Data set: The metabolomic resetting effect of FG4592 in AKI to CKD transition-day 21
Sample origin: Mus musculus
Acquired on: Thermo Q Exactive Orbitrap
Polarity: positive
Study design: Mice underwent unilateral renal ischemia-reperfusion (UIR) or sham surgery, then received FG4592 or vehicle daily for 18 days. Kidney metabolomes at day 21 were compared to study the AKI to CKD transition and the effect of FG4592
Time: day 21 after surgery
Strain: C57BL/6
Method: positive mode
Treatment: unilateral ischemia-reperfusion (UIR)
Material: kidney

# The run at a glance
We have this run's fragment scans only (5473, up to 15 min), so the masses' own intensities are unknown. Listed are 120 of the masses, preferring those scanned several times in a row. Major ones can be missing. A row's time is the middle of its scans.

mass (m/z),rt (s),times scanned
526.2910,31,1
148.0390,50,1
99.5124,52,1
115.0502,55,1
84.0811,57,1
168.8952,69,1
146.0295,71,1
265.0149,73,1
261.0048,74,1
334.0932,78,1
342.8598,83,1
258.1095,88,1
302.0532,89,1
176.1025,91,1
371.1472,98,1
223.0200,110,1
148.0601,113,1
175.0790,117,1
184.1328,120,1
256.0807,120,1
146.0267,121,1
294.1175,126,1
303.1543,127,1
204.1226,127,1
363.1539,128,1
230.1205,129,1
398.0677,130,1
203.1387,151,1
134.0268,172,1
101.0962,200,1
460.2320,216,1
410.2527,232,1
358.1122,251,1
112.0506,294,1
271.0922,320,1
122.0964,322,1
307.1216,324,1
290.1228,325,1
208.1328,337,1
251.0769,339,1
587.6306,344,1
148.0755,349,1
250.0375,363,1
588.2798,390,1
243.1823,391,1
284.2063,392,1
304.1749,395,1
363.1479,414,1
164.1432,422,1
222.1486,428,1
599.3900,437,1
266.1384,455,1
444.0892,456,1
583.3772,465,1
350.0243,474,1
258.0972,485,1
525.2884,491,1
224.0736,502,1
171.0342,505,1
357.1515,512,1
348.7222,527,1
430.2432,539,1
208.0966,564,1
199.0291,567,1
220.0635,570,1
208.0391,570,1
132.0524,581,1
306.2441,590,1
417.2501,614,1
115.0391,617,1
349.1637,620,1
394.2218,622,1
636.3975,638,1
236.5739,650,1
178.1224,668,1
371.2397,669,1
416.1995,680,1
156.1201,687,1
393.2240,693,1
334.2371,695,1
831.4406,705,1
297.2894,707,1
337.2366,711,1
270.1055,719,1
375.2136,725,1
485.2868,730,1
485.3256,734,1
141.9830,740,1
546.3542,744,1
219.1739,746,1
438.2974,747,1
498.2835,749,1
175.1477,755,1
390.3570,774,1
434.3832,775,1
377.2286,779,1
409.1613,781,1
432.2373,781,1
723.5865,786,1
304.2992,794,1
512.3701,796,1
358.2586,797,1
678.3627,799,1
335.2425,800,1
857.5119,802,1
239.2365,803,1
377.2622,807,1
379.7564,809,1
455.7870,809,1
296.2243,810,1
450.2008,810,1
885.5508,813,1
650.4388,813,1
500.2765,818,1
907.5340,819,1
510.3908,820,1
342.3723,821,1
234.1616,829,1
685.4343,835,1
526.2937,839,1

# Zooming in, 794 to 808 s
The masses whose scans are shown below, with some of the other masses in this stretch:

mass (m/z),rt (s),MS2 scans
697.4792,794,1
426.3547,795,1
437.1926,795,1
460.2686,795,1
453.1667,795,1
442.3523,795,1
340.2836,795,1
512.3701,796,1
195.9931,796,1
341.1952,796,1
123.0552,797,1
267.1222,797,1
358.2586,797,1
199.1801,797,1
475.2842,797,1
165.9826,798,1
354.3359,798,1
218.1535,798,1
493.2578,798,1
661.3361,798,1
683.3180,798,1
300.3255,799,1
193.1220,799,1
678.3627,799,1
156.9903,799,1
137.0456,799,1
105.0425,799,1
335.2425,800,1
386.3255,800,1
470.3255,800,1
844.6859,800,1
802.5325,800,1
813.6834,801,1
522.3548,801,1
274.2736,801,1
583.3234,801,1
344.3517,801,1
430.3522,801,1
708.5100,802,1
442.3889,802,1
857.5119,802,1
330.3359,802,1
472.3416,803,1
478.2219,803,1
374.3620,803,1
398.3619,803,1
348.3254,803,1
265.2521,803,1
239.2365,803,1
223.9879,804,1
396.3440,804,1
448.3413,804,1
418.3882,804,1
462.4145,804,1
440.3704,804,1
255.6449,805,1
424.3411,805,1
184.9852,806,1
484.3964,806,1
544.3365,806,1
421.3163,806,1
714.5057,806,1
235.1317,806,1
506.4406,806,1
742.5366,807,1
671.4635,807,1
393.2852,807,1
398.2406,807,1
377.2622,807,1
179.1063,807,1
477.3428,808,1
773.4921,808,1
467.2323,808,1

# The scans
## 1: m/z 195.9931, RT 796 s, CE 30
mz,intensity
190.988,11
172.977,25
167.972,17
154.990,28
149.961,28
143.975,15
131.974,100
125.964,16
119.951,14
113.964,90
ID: Likely inorganic or metal-containing ion. (p = 0.80)

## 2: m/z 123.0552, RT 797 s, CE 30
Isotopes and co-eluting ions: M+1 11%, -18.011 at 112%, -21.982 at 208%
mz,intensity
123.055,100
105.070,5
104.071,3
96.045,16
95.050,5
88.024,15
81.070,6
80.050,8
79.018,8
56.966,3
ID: [M+H]+ of C6H6N2O; a weak lead is Nicotinamide, NC(=O)c1cccnc1 or something close to it.

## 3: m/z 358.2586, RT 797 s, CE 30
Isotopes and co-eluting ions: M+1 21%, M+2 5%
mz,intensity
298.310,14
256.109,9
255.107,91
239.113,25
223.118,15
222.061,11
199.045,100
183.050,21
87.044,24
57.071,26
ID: Small ions: 87.044 C4H7O2+.

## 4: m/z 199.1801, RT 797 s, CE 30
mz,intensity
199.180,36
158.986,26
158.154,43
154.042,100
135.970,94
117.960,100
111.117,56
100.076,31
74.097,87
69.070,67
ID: Tentative composition C11H23N2O+. Much of the strong signal is not assigned to this ion. The spectrum may be mixed.

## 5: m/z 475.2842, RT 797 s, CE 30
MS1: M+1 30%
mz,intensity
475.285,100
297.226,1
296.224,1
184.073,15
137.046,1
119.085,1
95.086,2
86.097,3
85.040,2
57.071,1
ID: Small ions: 137.046 C5H5N4O+, 119.085 C9H11+, 95.086 C7H11+, 86.097 C5H12N+, 85.040 C3H5N2O+.

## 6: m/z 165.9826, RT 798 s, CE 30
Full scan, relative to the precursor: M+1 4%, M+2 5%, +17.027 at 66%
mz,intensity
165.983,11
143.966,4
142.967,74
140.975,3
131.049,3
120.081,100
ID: Probably not a sample metabolite as such: chromium adduct ion, CrC4H6N2O2+. (p = 0.56)

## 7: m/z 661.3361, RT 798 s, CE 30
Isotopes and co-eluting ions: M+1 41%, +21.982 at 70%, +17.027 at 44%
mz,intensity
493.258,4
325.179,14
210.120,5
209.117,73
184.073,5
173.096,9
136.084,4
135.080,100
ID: [M+H]+ of C39H48O9; best candidate, uncertain: CC(C)(c1ccc(OCC(O)CO)cc1)c1ccc(OCC(O)COc2ccc(C(C)(C)c3ccc(OCC(O)CO)cc3)cc2)cc1. (p = 0.66). Class: Benzene and substituted derivatives.
Possible structures for C39H48O9 [M+H]+ (probability):
CC(C)(c1ccc(OCC(O)CO)cc1)c1ccc(OCC(O)COc2ccc(C(C)(C)c3ccc(OCC(O)CO)cc3)cc2)cc1 0.66
COC(O)COc1ccc(C(C)(C)c2ccc(OCC(O)COc3ccc(C(C)(C)c4ccc(OCC(O)OC)cc4)cc3)cc2)cc1 0.11
other 0.23
Peak formulas, by exact mass:
m/z 135.080 C9H11O+
m/z 173.096 C12H13O+
m/z 209.117 C12H17O3+
m/z 493.258 C30H37O6+ (loss of C9H12O3)

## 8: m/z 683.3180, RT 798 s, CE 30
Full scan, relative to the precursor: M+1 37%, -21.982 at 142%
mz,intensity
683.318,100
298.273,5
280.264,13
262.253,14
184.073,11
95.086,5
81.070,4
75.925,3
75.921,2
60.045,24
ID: Comes out with scan 7, and the two masses fit one molecule, C39H48O9, as [M+H]+ there and [M+Na]+ here. Going by this scan only: Small ions: 95.086 C7H11+, 81.070 C6H9+, 60.045 C2H6NO+.

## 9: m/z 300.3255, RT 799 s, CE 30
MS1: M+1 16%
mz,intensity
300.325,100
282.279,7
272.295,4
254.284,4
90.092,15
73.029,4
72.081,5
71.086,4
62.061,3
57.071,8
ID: Tentative composition C19H42NO+. (p = 0.58).
Peak formulas, by exact mass:
m/z 57.071 C4H9+
m/z 62.061 C2H8NO+
m/z 71.086 C5H11+
m/z 72.081 C4H10N+
m/z 90.092 C4H12NO+
m/z 254.284 C17H36N+ (loss of C2H6O)
m/z 272.295 C17H38NO+ (loss of C2H4)
m/z 300.325 precursor

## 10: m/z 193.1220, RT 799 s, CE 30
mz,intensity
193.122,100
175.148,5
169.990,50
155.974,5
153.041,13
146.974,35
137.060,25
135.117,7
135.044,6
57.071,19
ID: Ion C12H17O2+, likely [M+H]+ of C12H16O2; structure open. The spectrum may be mixed.

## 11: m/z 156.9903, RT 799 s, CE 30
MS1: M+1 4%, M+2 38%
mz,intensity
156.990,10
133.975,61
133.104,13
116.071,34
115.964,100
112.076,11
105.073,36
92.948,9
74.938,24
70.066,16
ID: Likely inorganic or metal-containing ion. (p = 0.80)

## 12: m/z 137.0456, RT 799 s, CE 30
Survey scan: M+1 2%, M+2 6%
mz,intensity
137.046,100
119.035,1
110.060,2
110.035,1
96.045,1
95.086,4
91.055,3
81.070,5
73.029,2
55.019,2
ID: Ion formula C5H5N4O+; adduct and structure open.

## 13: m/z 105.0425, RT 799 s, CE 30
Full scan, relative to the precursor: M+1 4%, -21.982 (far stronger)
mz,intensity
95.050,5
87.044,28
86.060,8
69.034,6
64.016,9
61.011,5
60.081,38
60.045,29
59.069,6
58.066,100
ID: Small ions: 60.045 C2H6NO+.

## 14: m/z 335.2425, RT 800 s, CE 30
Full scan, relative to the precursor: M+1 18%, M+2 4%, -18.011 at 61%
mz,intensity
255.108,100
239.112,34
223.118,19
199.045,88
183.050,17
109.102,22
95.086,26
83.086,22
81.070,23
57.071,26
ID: Small ions: 109.102 C8H13+, 95.086 C7H11+, 83.086 C6H11+, 81.070 C6H9+, 57.071 C4H9+.

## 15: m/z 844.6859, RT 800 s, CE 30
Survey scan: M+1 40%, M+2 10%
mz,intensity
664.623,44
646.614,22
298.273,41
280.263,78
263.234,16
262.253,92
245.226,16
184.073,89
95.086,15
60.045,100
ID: Small ions: 95.086 C7H11+, 60.045 C2H6NO+.

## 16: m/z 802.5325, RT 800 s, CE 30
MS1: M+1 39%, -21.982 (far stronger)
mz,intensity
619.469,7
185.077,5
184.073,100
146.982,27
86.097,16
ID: Tentative composition C44H78NNaO8P+. (p = 0.87). Class: Glycerophospholipids.
Peak formulas, by exact mass:
m/z 86.097 C5H12N+
m/z 146.982 C2H5NaO4P+

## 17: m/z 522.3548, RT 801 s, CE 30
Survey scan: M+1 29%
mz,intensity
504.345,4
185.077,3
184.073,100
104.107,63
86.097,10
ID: LPC 18:1, C26H52NO7P, [M+H]+; lysophosphatidylcholine by its class-specific fragments.
Peak formulas, by exact mass:
m/z 86.097 C5H12N+
m/z 104.107 C5H14NO+
m/z 184.073 C5H15NO4P+

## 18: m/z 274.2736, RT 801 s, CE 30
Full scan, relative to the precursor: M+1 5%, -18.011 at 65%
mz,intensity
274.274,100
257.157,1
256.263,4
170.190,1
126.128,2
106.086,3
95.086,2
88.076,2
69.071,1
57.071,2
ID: Ion formula C16H36NO2+; adduct and structure open. (p = 1.00).
Peak formulas, by exact mass:
m/z 57.071 C4H9+
m/z 69.071 C5H9+
m/z 95.086 C7H11+
m/z 170.190 C11H24N+ (loss of C5H12O2)
m/z 274.274 precursor

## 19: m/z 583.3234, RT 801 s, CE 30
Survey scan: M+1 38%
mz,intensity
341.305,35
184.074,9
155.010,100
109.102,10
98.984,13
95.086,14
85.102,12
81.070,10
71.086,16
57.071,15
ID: Likely the lipid LPI 18:0 (C27H53O12P, [M+H-H2O]+). (p = 0.83).
Peak formulas, by exact mass:
m/z 57.071 C4H9+
m/z 71.086 C5H11+
m/z 81.070 C6H9+
m/z 85.102 C6H13+
m/z 95.086 C7H11+
m/z 98.984 H4O4P+
m/z 109.102 C8H13+
m/z 155.010 C3H8O5P+
m/z 341.305 C21H41O3+

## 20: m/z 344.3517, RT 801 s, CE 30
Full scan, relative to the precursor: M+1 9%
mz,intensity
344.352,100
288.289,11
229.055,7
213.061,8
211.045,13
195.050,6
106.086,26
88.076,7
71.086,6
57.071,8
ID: Tentative composition C21H46NO2+. (p = 0.88).
Peak formulas, by exact mass:
m/z 57.071 C4H9+
m/z 71.086 C5H11+
m/z 288.289 C17H38NO2+ (loss of C4H8)
m/z 344.352 precursor

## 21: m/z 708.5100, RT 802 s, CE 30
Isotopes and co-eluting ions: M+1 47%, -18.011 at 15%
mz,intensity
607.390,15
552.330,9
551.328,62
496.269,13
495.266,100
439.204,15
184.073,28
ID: Formula candidates: C44H71NO4P+, score 0.31.

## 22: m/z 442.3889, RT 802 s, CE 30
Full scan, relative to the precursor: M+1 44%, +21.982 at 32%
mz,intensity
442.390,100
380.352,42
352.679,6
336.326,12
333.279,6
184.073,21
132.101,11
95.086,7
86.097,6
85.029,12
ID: Small ions: 95.086 C7H11+, 86.097 C5H12N+, 85.029 C4H5O2+.

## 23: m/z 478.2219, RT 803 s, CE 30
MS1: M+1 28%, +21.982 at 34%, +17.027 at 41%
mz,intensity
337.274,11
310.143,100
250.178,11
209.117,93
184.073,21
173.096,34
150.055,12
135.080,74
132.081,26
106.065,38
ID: Formula candidates: C28H32NO6+, score 0.83. Top candidate: [M+H]+ of C28H31NO6. Under C28H32NO6+: assigned product ions: 310.143 C19H20NO3+, 209.117 C12H17O3+, 173.096 C12H13O+, 150.055 C8H8NO2+, 135.080 C9H11O+, 132.081 C9H10N+, 106.065 C7H8N+.

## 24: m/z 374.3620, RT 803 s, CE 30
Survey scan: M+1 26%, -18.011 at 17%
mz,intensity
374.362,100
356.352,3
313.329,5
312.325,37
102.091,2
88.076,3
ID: Ion formula C22H48NO3+; adduct and structure open.

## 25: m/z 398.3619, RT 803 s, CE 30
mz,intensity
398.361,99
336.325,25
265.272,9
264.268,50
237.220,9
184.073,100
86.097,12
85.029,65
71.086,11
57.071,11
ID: Small ions: 86.097 C5H12N+, 85.029 C4H5O2+, 71.086 C5H11+. The spectrum may be mixed.

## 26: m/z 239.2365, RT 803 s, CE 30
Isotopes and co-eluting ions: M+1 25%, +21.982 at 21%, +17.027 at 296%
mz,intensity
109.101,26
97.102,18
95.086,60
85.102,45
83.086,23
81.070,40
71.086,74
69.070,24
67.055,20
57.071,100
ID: Ion formula C16H31O+; adduct and structure open. (p = 1.00).
Peak formulas, by exact mass:
m/z 57.071 C4H9+ (loss of C12H22O)
m/z 67.055 C5H7+ (loss of C11H24O)
m/z 69.070 C5H9+ (loss of C11H22O)
m/z 71.086 C5H11+ (loss of C11H20O)
m/z 81.070 C6H9+ (loss of C10H22O)
m/z 83.086 C6H11+ (loss of C10H20O)
m/z 85.102 C6H13+ (loss of C10H18O)
m/z 95.086 C7H11+ (loss of C9H20O)
m/z 97.102 C7H13+ (loss of C9H18O)
m/z 109.101 C8H13+ (loss of C8H18O)

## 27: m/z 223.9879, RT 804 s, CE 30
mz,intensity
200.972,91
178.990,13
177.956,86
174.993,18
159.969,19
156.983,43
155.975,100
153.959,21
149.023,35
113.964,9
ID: Likely inorganic or metal-containing ion. (p = 0.80)

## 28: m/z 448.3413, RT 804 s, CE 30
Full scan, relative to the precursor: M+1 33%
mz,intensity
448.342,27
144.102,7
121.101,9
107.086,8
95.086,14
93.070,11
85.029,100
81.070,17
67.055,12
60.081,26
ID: C27H45NO4, seen as [M+H]+: CAR 20:4.
Peak formulas, by exact mass:
m/z 60.081 C3H10N+
m/z 67.055 C5H7+
m/z 81.070 C6H9+
m/z 85.029 C4H5O2+
m/z 93.070 C7H9+
m/z 95.086 C7H11+
m/z 107.086 C8H11+
m/z 121.101 C9H13+
m/z 144.102 C7H14NO2+
m/z 448.342 precursor

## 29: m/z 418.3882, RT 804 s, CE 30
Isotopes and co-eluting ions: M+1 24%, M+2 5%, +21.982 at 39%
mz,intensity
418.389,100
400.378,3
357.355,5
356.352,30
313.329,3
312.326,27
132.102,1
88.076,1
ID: [M+H]+ of C24H51NO4; a weak lead is CCCCCCCCCCCCCCCCN(CCOCCO)CCOCCO or something close to it. (p = 0.66).
Peak formulas, by exact mass:
m/z 88.076 C4H10NO+
m/z 312.326 C20H42NO+ (loss of C4H10O3)
m/z 356.352 C22H46NO2+ (loss of C2H6O2)
m/z 400.378 C24H50NO3+ (loss of H2O)
m/z 418.389 precursor

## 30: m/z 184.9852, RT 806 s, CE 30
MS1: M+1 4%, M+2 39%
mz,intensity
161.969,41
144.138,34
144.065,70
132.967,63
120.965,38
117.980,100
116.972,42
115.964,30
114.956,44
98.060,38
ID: Likely inorganic or metal-containing ion. (p = 0.80)

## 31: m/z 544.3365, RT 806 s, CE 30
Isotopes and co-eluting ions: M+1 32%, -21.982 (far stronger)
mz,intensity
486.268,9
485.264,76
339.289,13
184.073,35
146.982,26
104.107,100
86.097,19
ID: Appears at about the same time as scan 17, and together they fit one molecule, C26H52NO7P, as [M+H]+ there and [M+Na]+ here. Lipid LPC 18:1 (C26H52NO7P, [M+Na]+), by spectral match.
Peak formulas, by exact mass:
m/z 86.097 C5H12N+
m/z 104.107 C5H14NO+
m/z 146.982 C2H5NaO4P+
m/z 485.264 C23H43NaO7P+ (loss of C3H9N)

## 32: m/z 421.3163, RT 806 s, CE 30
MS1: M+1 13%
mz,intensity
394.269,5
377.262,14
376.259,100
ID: Tentative composition C23H41N4O3+. (p = 0.51).
Peak formulas, by exact mass:
m/z 376.259 C21H34N3O3+ (loss of C2H7N)

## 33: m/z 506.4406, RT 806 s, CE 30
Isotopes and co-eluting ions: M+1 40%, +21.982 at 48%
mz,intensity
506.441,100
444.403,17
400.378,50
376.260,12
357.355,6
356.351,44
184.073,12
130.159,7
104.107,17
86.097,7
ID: Tentative composition C28H60NO6+.

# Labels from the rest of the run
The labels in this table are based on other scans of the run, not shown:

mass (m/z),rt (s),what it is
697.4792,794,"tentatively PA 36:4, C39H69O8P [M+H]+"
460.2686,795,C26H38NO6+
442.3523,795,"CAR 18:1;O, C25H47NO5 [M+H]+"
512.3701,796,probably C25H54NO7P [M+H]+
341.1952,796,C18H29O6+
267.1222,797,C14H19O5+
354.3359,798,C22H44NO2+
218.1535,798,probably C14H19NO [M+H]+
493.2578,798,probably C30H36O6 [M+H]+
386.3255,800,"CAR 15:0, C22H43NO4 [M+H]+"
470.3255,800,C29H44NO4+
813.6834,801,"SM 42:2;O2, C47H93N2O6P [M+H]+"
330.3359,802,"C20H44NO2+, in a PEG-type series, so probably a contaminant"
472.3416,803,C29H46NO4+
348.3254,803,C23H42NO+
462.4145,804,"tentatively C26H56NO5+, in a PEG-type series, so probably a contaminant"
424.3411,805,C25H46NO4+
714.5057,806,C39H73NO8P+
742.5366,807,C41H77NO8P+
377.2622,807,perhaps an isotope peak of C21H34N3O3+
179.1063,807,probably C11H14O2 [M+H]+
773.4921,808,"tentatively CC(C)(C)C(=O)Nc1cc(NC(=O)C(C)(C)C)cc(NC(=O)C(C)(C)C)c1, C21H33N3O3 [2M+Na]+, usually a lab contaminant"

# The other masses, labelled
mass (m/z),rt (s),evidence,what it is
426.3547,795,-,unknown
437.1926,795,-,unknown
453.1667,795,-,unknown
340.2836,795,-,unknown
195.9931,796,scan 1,probably an inorganic or metal-containing ion
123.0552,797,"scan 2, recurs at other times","tentatively Nicotinamide or an isomer, C6H6N2O [M+H]+ (perhaps background, or a peak's tail)"
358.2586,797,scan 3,unknown
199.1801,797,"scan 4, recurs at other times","tentatively C11H23N2O+ (the spectrum may be mixed) (perhaps background, or a peak's tail)"
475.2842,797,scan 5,unknown
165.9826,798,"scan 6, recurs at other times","probably a chromium adduct ion (perhaps background, or a peak's tail)"
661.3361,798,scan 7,"tentatively CC(C)(c1ccc(OCC(O)CO)cc1)c1ccc(OCC(O)COc2ccc(C(C)(C)c3ccc(OCC(O)CO)cc3)cc2)cc1, C39H48O9 [M+H]+, usually a lab contaminant"
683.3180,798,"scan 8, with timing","probably [M+Na]+ of the molecule that gives 661.3361 (C39H48O9), usually a lab contaminant"
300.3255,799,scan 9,tentatively C19H42NO+
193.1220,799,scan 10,probably C12H16O2 [M+H]+ (the spectrum may be mixed)
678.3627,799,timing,"probably [M+NH4]+ of the molecule that gives 661.3361 (C39H48O9), usually a lab contaminant"
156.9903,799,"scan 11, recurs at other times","probably an inorganic or metal-containing ion (perhaps background, or a peak's tail)"
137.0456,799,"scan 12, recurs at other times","probably C5H5N4O+ (perhaps background, or a peak's tail)"
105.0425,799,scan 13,unknown
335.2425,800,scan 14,unknown
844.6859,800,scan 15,unknown
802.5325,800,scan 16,tentatively C44H78NNaO8P+
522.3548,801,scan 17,"LPC 18:1, C26H52NO7P [M+H]+"
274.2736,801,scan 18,C16H36NO2+
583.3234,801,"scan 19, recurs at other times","likely LPI 18:0, C27H53O12P [M+H-H2O]+ (perhaps background, or a peak's tail)"
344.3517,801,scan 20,tentatively C21H46NO2+
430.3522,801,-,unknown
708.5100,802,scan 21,unknown
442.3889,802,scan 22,unknown
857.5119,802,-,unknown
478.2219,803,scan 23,unknown
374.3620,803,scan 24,"probably C22H48NO3+, in a PEG-type series, so probably a contaminant"
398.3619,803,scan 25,unknown
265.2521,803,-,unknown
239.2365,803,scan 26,C16H31O+
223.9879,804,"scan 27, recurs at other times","probably an inorganic or metal-containing ion (perhaps background, or a peak's tail)"
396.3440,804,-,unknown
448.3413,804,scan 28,"putatively CAR 20:4, C27H45NO4 [M+H]+"
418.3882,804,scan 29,"tentatively CCCCCCCCCCCCCCCCN(CCOCCO)CCOCCO or an isomer, C24H51NO4 [M+H]+, usually a lab contaminant"
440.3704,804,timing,"probably [M+Na]+ of the molecule that gives 418.3882 (tentatively CCCCCCCCCCCCCCCCN(CCOCCO)CCOCCO or an isomer), usually a lab contaminant"
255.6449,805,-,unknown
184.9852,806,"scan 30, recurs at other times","probably an inorganic or metal-containing ion (perhaps background, or a peak's tail)"
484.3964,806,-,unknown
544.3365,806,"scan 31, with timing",probably [M+Na]+ of the molecule that gives 522.3548 (LPC 18:1)
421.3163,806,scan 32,tentatively C23H41N4O3+
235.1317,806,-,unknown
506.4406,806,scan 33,tentatively C28H60NO6+
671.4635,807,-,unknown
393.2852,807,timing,"probably [M+NH4]+ of the molecule that gives 773.4921 (C21H33N3O3), usually a lab contaminant"
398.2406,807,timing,"probably [M+Na]+ of the molecule that gives 773.4921 (C21H33N3O3), usually a lab contaminant"
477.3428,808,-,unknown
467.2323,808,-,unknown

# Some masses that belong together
- At 798 s, 3 masses probably come from one molecule, tentatively CC(C)(c1ccc(OCC(O)CO)cc1)c1ccc(OCC(O)COc2ccc(C(C)(C)c3ccc(OCC(O)CO)cc3)cc2)cc1 (C39H48O9), usually a lab contaminant: 661.3361 [M+H]+, 683.3180 [M+Na]+ and 678.3627 [M+NH4]+.
- At 801 s, 2 masses probably come from one molecule, LPC 18:1 (C26H52NO7P): 522.3548 [M+H]+ and 544.3365 [M+Na]+.
- At 804 s, 2 masses probably come from one molecule, tentatively CCCCCCCCCCCCCCCCN(CCOCCO)CCOCCO or an isomer (C24H51NO4), usually a lab contaminant: 418.3882 [M+H]+ and 440.3704 [M+Na]+.
- At 808 s, 3 masses probably come from one molecule, tentatively CC(C)(C)C(=O)Nc1cc(NC(=O)C(C)(C)C)cc(NC(=O)C(C)(C)C)c1 (C21H33N3O3), usually a lab contaminant: 773.4921 [2M+Na]+, 398.2406 [M+Na]+ and 393.2852 [M+NH4]+.